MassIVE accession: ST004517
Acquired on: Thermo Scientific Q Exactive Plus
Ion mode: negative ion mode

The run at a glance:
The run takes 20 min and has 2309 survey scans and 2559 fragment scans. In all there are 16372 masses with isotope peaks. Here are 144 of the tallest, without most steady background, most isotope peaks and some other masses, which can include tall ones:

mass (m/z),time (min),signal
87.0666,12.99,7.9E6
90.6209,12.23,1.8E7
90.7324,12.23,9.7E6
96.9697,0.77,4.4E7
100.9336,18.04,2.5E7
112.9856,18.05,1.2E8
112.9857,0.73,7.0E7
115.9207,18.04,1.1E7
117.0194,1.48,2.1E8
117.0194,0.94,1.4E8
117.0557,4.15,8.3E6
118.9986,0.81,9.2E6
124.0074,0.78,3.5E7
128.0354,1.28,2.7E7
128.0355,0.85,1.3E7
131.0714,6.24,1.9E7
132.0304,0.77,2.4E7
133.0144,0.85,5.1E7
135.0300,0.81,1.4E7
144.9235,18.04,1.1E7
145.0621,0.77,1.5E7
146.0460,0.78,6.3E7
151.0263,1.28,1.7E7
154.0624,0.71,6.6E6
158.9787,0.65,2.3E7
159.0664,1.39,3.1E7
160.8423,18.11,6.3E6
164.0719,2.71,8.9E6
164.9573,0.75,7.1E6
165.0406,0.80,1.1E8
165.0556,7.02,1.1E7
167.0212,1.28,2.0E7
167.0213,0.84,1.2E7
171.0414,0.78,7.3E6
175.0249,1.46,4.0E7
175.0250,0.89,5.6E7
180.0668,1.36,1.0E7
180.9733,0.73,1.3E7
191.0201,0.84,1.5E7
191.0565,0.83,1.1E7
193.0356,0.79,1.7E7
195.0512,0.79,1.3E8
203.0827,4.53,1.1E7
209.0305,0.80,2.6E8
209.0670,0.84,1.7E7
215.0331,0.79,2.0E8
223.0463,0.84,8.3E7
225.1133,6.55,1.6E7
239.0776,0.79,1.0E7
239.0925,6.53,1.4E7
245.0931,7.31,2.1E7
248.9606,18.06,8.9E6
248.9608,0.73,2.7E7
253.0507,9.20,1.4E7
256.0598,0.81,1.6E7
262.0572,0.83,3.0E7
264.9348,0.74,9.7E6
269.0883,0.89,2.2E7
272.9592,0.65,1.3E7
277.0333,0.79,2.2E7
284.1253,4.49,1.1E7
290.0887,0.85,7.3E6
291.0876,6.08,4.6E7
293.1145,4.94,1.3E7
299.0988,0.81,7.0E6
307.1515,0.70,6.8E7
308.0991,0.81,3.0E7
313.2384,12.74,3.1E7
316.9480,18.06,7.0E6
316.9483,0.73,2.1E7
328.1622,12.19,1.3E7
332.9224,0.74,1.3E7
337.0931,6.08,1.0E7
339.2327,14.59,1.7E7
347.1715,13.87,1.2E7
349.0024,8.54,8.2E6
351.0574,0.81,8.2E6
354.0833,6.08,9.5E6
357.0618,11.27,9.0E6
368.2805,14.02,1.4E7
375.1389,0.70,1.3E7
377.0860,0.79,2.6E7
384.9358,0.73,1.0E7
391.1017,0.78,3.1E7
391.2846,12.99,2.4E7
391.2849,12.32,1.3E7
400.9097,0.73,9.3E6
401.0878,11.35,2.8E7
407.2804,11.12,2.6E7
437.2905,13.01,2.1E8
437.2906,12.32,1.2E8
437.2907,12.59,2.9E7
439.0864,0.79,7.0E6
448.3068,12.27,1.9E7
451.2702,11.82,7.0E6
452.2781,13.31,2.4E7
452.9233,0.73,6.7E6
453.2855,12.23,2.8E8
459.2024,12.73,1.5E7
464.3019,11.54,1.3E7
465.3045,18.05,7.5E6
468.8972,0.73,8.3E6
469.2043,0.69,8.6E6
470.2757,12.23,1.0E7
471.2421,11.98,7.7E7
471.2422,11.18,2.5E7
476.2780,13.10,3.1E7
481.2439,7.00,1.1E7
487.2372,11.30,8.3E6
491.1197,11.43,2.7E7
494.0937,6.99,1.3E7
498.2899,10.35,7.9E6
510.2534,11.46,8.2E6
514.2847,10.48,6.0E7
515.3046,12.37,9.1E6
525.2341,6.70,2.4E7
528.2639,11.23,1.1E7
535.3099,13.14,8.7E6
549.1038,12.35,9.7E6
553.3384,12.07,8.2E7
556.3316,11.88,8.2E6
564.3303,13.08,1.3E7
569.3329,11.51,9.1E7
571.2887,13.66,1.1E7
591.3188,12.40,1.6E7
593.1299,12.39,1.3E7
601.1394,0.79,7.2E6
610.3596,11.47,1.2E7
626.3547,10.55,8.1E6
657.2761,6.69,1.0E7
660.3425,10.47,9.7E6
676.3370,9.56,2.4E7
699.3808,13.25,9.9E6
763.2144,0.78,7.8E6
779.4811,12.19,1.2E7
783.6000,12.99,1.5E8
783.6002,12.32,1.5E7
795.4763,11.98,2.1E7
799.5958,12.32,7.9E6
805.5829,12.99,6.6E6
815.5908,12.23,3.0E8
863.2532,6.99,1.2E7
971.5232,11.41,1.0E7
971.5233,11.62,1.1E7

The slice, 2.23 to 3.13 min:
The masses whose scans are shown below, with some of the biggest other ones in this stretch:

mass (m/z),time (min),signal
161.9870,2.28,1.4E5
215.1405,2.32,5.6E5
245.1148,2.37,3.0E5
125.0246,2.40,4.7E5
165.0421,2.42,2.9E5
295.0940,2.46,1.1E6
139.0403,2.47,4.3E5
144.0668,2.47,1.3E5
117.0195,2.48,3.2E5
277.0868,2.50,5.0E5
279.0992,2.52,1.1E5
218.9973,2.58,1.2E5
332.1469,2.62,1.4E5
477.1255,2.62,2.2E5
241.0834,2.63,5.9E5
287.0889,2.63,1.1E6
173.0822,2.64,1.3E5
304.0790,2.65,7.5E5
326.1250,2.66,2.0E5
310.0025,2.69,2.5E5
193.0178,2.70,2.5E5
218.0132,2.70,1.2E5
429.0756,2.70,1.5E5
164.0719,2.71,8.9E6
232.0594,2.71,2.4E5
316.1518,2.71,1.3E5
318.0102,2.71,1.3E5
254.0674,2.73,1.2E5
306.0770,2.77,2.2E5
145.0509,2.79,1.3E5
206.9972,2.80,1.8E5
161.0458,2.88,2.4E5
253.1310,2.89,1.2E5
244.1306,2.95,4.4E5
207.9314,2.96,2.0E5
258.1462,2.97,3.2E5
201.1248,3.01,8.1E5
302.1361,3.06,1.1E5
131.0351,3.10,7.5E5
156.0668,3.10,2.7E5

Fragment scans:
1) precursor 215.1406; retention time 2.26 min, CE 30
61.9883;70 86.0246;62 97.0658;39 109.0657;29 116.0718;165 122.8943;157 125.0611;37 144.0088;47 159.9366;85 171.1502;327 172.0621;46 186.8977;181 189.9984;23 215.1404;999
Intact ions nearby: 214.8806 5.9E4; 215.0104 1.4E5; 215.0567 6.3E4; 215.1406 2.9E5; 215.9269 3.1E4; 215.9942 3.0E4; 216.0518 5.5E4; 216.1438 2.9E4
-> The ion is C10H19N2O3-. (p = 0.96).
Peak formulas, by exact mass:
- 215.1404 = precursor
- 171.1502 = C9H19N2O-
- 125.0611 = C7H9O2-
- 116.0718 = C5H10NO2-
- 109.0657 = C7H9O-
- 97.0658 = C6H9O-
- 86.0246 = C3H4NO2-

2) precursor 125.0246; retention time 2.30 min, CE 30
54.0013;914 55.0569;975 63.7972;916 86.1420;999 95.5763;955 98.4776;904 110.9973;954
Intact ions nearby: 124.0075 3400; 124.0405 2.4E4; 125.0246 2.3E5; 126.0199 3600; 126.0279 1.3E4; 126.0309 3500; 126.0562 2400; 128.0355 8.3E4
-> The ion is C6H5O3-. Much of the strong signal is not assigned to this ion.

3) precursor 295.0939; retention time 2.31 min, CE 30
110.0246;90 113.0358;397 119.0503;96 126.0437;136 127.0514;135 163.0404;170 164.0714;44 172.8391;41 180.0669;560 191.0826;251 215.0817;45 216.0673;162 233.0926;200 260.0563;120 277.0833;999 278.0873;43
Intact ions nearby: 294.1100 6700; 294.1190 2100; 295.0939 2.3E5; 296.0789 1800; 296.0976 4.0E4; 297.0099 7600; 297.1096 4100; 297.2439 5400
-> [M-H]- of C13H16N2O6; probably Aspartyltyrosine, NC(CC(=O)O)C(=O)NC(Cc1ccc(O)cc1)C(=O)O or a near isomer. (p = 0.74). Class: Carboxylic acids and derivatives.
Peak formulas, by exact mass:
- 277.0833 = C13H13N2O5-
- 260.0563 = C13H10NO5-
- 233.0926 = C12H13N2O3-
- 216.0673 = C12H10NO3-
- 215.0817 = C12H11N2O2-
- 191.0826 = C10H11N2O2-
- 180.0669 = C9H10NO3-
- 164.0714 = C9H10NO2-
- 163.0404 = C9H7O3-
- 127.0514 = C5H7N2O2-
- 126.0437 = C5H6N2O2-•
- 119.0503 = C8H7O-
- 113.0358 = C4H5N2O2-
- 110.0246 = C5H4NO2-

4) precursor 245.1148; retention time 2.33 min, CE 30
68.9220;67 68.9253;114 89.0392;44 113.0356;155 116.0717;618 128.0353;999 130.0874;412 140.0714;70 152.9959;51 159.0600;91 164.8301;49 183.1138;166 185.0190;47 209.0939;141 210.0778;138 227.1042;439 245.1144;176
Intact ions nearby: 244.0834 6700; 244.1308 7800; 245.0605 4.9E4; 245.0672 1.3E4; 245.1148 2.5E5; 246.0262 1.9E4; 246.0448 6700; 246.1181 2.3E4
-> The ion is C10H17N2O5-. (p = 1.00).
Peak formulas, by exact mass:
- 245.1144 = precursor
- 227.1042 = C10H15N2O4-
- 210.0778 = C10H12NO4-
- 209.0939 = C10H13N2O3-
- 183.1138 = C9H15N2O2-
- 140.0714 = C7H10NO2-
- 130.0874 = C6H12NO2-
- 128.0353 = C5H6NO3-
- 116.0717 = C5H10NO2-
- 113.0356 = C4H5N2O2-
- 89.0392 = C7H5-

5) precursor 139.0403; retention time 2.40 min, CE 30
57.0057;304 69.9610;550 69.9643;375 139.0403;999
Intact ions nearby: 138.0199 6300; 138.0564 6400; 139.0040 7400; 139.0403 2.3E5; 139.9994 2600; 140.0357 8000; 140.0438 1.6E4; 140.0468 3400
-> Tentative composition C7H7O3-. Much of the strong signal is not assigned to this ion.

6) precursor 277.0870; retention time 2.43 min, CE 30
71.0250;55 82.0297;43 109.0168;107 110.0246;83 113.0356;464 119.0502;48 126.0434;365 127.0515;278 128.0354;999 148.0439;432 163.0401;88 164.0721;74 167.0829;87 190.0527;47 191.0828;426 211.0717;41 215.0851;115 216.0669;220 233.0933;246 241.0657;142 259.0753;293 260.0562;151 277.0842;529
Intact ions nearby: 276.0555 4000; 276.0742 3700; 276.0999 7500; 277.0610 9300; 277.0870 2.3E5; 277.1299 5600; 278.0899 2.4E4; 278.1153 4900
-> Losses from the precursor: H2O to 259.0753, 2 H2O to 241.0657, C5H7NO3 to 148.0439. Ranked ion formulas (unconfirmed): C10H17N2O5S-, score 0.79. The first would be C10H18N2O5S as [M-H]-. Under C10H17N2O5S-: fragment formulas: 259.0753 C10H15N2O4S-, 241.0657 C10H13N2O3S-, 215.0851 C9H15N2O2S-, 211.0717 C9H11N2O4-, 191.0828 C10H11N2O2-, 167.0829 C8H11N2O2-, 164.0721 C9H10NO2-, 163.0401 C9H7O3-, 148.0439 C5H10NO2S-, 128.0354 C5H6NO3-, 127.0515 C5H7N2O2-, 119.0502 C8H7O-, 113.0356 C4H5N2O2-, 110.0246 C5H4NO2-, 82.0297 C4H4NO-, 71.0250 C2H3N2O-. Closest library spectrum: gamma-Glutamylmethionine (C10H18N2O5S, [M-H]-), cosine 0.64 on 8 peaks; too weak to name it.

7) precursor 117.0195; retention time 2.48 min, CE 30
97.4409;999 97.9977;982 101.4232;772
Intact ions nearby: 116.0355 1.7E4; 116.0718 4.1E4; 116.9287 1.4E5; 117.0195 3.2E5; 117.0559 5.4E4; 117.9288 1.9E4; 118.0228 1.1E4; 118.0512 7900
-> The ion is C4H5O4-. A better scan would help confirm this. Much of the strong signal is not assigned to this ion.

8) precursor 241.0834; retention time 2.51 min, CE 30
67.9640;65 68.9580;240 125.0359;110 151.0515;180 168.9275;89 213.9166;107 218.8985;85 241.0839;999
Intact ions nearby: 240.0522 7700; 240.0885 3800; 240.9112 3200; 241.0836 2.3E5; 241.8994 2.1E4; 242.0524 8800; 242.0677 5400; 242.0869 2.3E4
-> Tentative composition C10H13N2O5-. A better scan would help confirm this.

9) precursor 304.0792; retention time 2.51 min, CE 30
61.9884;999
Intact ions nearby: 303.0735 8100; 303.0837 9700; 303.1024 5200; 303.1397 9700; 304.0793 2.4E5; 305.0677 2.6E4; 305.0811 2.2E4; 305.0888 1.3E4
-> Appears at about the same time as scan 8, and together they fit one molecule, C10H14N2O5, as [M-H]- there and [M+NO3]- here. That would make the ion C10H14N3O8-.

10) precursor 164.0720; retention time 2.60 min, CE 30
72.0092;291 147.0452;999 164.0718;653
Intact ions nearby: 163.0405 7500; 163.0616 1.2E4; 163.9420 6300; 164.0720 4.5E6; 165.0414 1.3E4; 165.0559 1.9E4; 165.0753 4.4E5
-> Phenylalanine, NC(Cc1ccccc1)C(=O)O or a close isomer (C9H11NO2, [M-H]-). (p = 0.96).
Candidates for C9H11NO2 [M-H]-, with the chance of each:
- Phenylalanine, NC(Cc1ccccc1)C(=O)O 0.48
- something else 0.52
Peak formulas, by exact mass:
- 164.0718 = precursor
- 147.0452 = C9H7O2-
- 72.0092 = C2H2NO2-

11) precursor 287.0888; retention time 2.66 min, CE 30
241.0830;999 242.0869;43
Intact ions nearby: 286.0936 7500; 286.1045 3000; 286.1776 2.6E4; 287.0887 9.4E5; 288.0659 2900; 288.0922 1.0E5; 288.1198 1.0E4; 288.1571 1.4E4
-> Comes out with scan 8, and together they fit one molecule, C10H14N2O5, as [M-H]- there and [M+HCOO]- here. So this ion is probably C11H15N2O7-.
Peak formulas, by exact mass:
- 241.0830 = C10H13N2O5-

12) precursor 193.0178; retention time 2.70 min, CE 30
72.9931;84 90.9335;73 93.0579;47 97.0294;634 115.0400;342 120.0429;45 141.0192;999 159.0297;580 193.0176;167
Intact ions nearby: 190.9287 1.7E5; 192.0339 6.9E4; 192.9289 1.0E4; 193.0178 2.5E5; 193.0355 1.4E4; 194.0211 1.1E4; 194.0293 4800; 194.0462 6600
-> Likely formula C6H10O5S ([M-H]-, ion C6H9O5S-). (p = 1.00).
Peak formulas, by exact mass:
- 193.0176 = precursor
- 159.0297 = C6H7O5-
- 141.0192 = C6H5O4-
- 115.0400 = C5H7O3-
- 97.0294 = C5H5O2-
- 72.9931 = C2HO3-

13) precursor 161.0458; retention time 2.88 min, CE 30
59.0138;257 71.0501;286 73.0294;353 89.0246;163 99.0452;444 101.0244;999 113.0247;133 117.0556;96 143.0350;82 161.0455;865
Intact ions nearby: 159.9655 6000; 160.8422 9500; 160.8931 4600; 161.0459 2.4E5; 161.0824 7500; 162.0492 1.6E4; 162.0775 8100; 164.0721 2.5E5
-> The ion is C6H9O5-. (p = 1.00).
Peak formulas, by exact mass:
- 161.0455 = precursor
- 143.0350 = C6H7O4-
- 117.0556 = C5H9O3-
- 113.0247 = C5H5O3-
- 101.0244 = C4H5O3-
- 99.0452 = C5H7O2-
- 89.0246 = C3H5O3-
- 73.0294 = C3H5O2-
- 71.0501 = C4H7O-
- 59.0138 = C2H3O2-

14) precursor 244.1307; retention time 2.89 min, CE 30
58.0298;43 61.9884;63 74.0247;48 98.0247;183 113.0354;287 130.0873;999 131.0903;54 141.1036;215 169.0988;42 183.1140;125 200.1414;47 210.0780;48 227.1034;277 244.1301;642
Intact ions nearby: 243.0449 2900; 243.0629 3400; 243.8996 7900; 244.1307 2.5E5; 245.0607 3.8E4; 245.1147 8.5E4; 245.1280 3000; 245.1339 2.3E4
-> The ion is C10H18N3O4-. (p = 1.00).
Peak formulas, by exact mass:
- 244.1301 = precursor
- 227.1034 = C10H15N2O4-
- 183.1140 = C9H15N2O2-
- 169.0988 = C8H13N2O2-
- 141.1036 = C7H13N2O-
- 130.0873 = C6H12NO2-
- 113.0354 = C4H5N2O2-
- 98.0247 = C4H4NO2-
- 74.0247 = C2H4NO2-
- 58.0298 = C2H4NO-

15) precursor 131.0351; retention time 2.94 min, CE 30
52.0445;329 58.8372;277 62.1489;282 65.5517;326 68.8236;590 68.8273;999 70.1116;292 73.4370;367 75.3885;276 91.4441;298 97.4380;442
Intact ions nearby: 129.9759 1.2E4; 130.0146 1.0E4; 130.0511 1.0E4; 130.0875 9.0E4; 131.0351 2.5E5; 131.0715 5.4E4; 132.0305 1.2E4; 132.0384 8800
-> The ion is C5H7O4-. A better scan would help confirm this. Much of the strong signal is not assigned to this ion.

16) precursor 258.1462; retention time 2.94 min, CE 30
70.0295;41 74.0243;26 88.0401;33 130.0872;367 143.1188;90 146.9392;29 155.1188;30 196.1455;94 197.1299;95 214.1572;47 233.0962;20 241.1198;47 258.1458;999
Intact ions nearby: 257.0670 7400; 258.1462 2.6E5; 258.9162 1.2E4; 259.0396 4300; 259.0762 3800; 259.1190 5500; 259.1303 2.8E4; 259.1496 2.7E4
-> Likely formula C11H21N3O4 ([M-H]-, ion C11H20N3O4-). (p = 0.99).
Peak formulas, by exact mass:
- 258.1458 = precursor
- 241.1198 = C11H17N2O4-
- 197.1299 = C10H17N2O2-
- 196.1455 = C10H18N3O-
- 155.1188 = C8H15N2O-
- 143.1188 = C7H15N2O-
- 130.0872 = C6H12NO2-
- 88.0401 = C3H6NO2-
- 74.0243 = C2H4NO2-
- 70.0295 = C3H4NO-

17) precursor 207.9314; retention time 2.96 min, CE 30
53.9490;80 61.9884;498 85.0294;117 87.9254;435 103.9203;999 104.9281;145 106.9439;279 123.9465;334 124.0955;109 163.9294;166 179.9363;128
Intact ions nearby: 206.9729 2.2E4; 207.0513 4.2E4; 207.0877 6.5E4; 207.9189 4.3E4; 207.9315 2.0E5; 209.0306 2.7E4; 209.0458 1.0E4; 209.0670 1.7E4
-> Likely inorganic or metal-containing ion. (p = 0.80)

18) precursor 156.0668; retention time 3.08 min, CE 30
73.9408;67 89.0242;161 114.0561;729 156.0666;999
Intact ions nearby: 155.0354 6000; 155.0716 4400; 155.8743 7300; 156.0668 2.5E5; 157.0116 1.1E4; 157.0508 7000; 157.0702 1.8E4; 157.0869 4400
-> Likely formula C7H11NO3 ([M-H]-, ion C7H10NO3-). (p = 0.98).
Candidates for C7H11NO3 [M-H]-, with the chance of each:
- N-acetylproline, CC(=O)N1CCCC1C(=O)O 0.48
- something else 0.52
Peak formulas, by exact mass:
- 156.0666 = precursor
- 114.0561 = C5H8NO2-
- 89.0242 = C3H5O3-

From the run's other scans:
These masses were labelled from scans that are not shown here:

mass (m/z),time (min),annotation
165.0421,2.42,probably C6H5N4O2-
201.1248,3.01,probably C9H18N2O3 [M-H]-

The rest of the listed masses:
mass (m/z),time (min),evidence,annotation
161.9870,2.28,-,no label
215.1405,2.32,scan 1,C10H19N2O3-
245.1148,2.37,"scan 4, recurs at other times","C10H17N2O5- (perhaps background, or a peak's tail)"
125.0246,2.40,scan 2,probably C6H5O3- (the spectrum may be mixed)
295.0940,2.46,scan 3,"likely Aspartyltyrosine or an isomer, C13H16N2O6 [M-H]-"
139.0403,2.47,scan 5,tentatively C7H7O3- (the spectrum may be mixed)
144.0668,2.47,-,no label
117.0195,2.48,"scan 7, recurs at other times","probably C4H5O4- (the spectrum may be mixed) (perhaps background, or a peak's tail)"
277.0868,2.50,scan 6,no label
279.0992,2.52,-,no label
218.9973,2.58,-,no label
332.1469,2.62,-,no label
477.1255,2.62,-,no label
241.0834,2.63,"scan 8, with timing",probably [M-H]- of the molecule that gives 287.0889 (C10H14N2O5)
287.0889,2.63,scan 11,"C11H15N2O7-, which with 241.0834 and 304.0790 fits [M+HCOO]- of C10H14N2O5"
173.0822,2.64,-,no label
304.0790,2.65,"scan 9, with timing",probably [M+NO3]- of the molecule that gives 287.0889 (C10H14N2O5)
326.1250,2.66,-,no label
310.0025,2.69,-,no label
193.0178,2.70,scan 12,probably C6H10O5S [M-H]-
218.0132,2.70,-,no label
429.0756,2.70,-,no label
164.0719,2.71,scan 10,"Phenylalanine or an isomer, C9H11NO2 [M-H]-"
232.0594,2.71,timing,probably [M-H+HCOONa]- of the molecule that gives 164.0719 (Phenylalanine or an isomer)
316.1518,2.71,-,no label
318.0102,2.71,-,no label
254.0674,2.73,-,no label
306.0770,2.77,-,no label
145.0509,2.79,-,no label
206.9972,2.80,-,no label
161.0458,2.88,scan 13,C6H9O5-
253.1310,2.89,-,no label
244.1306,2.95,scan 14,C10H18N3O4-
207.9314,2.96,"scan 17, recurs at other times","probably an inorganic or metal-containing ion (perhaps background, or a peak's tail)"
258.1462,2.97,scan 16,probably C11H21N3O4 [M-H]-
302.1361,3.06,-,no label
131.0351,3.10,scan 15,probably C5H7O4- (the spectrum may be mixed)
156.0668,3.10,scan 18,probably C7H11NO3 [M-H]-

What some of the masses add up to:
- At 2.63 min, 3 masses probably come from one molecule, C10H14N2O5: 287.0889 [M+HCOO]-, 241.0834 [M-H]- and 304.0790 [M+NO3]-.
- At 2.71 min, 2 masses probably come from one molecule, Phenylalanine or an isomer (C9H11NO2): 164.0719 [M-H]- and 232.0594 [M-H+HCOONa]-.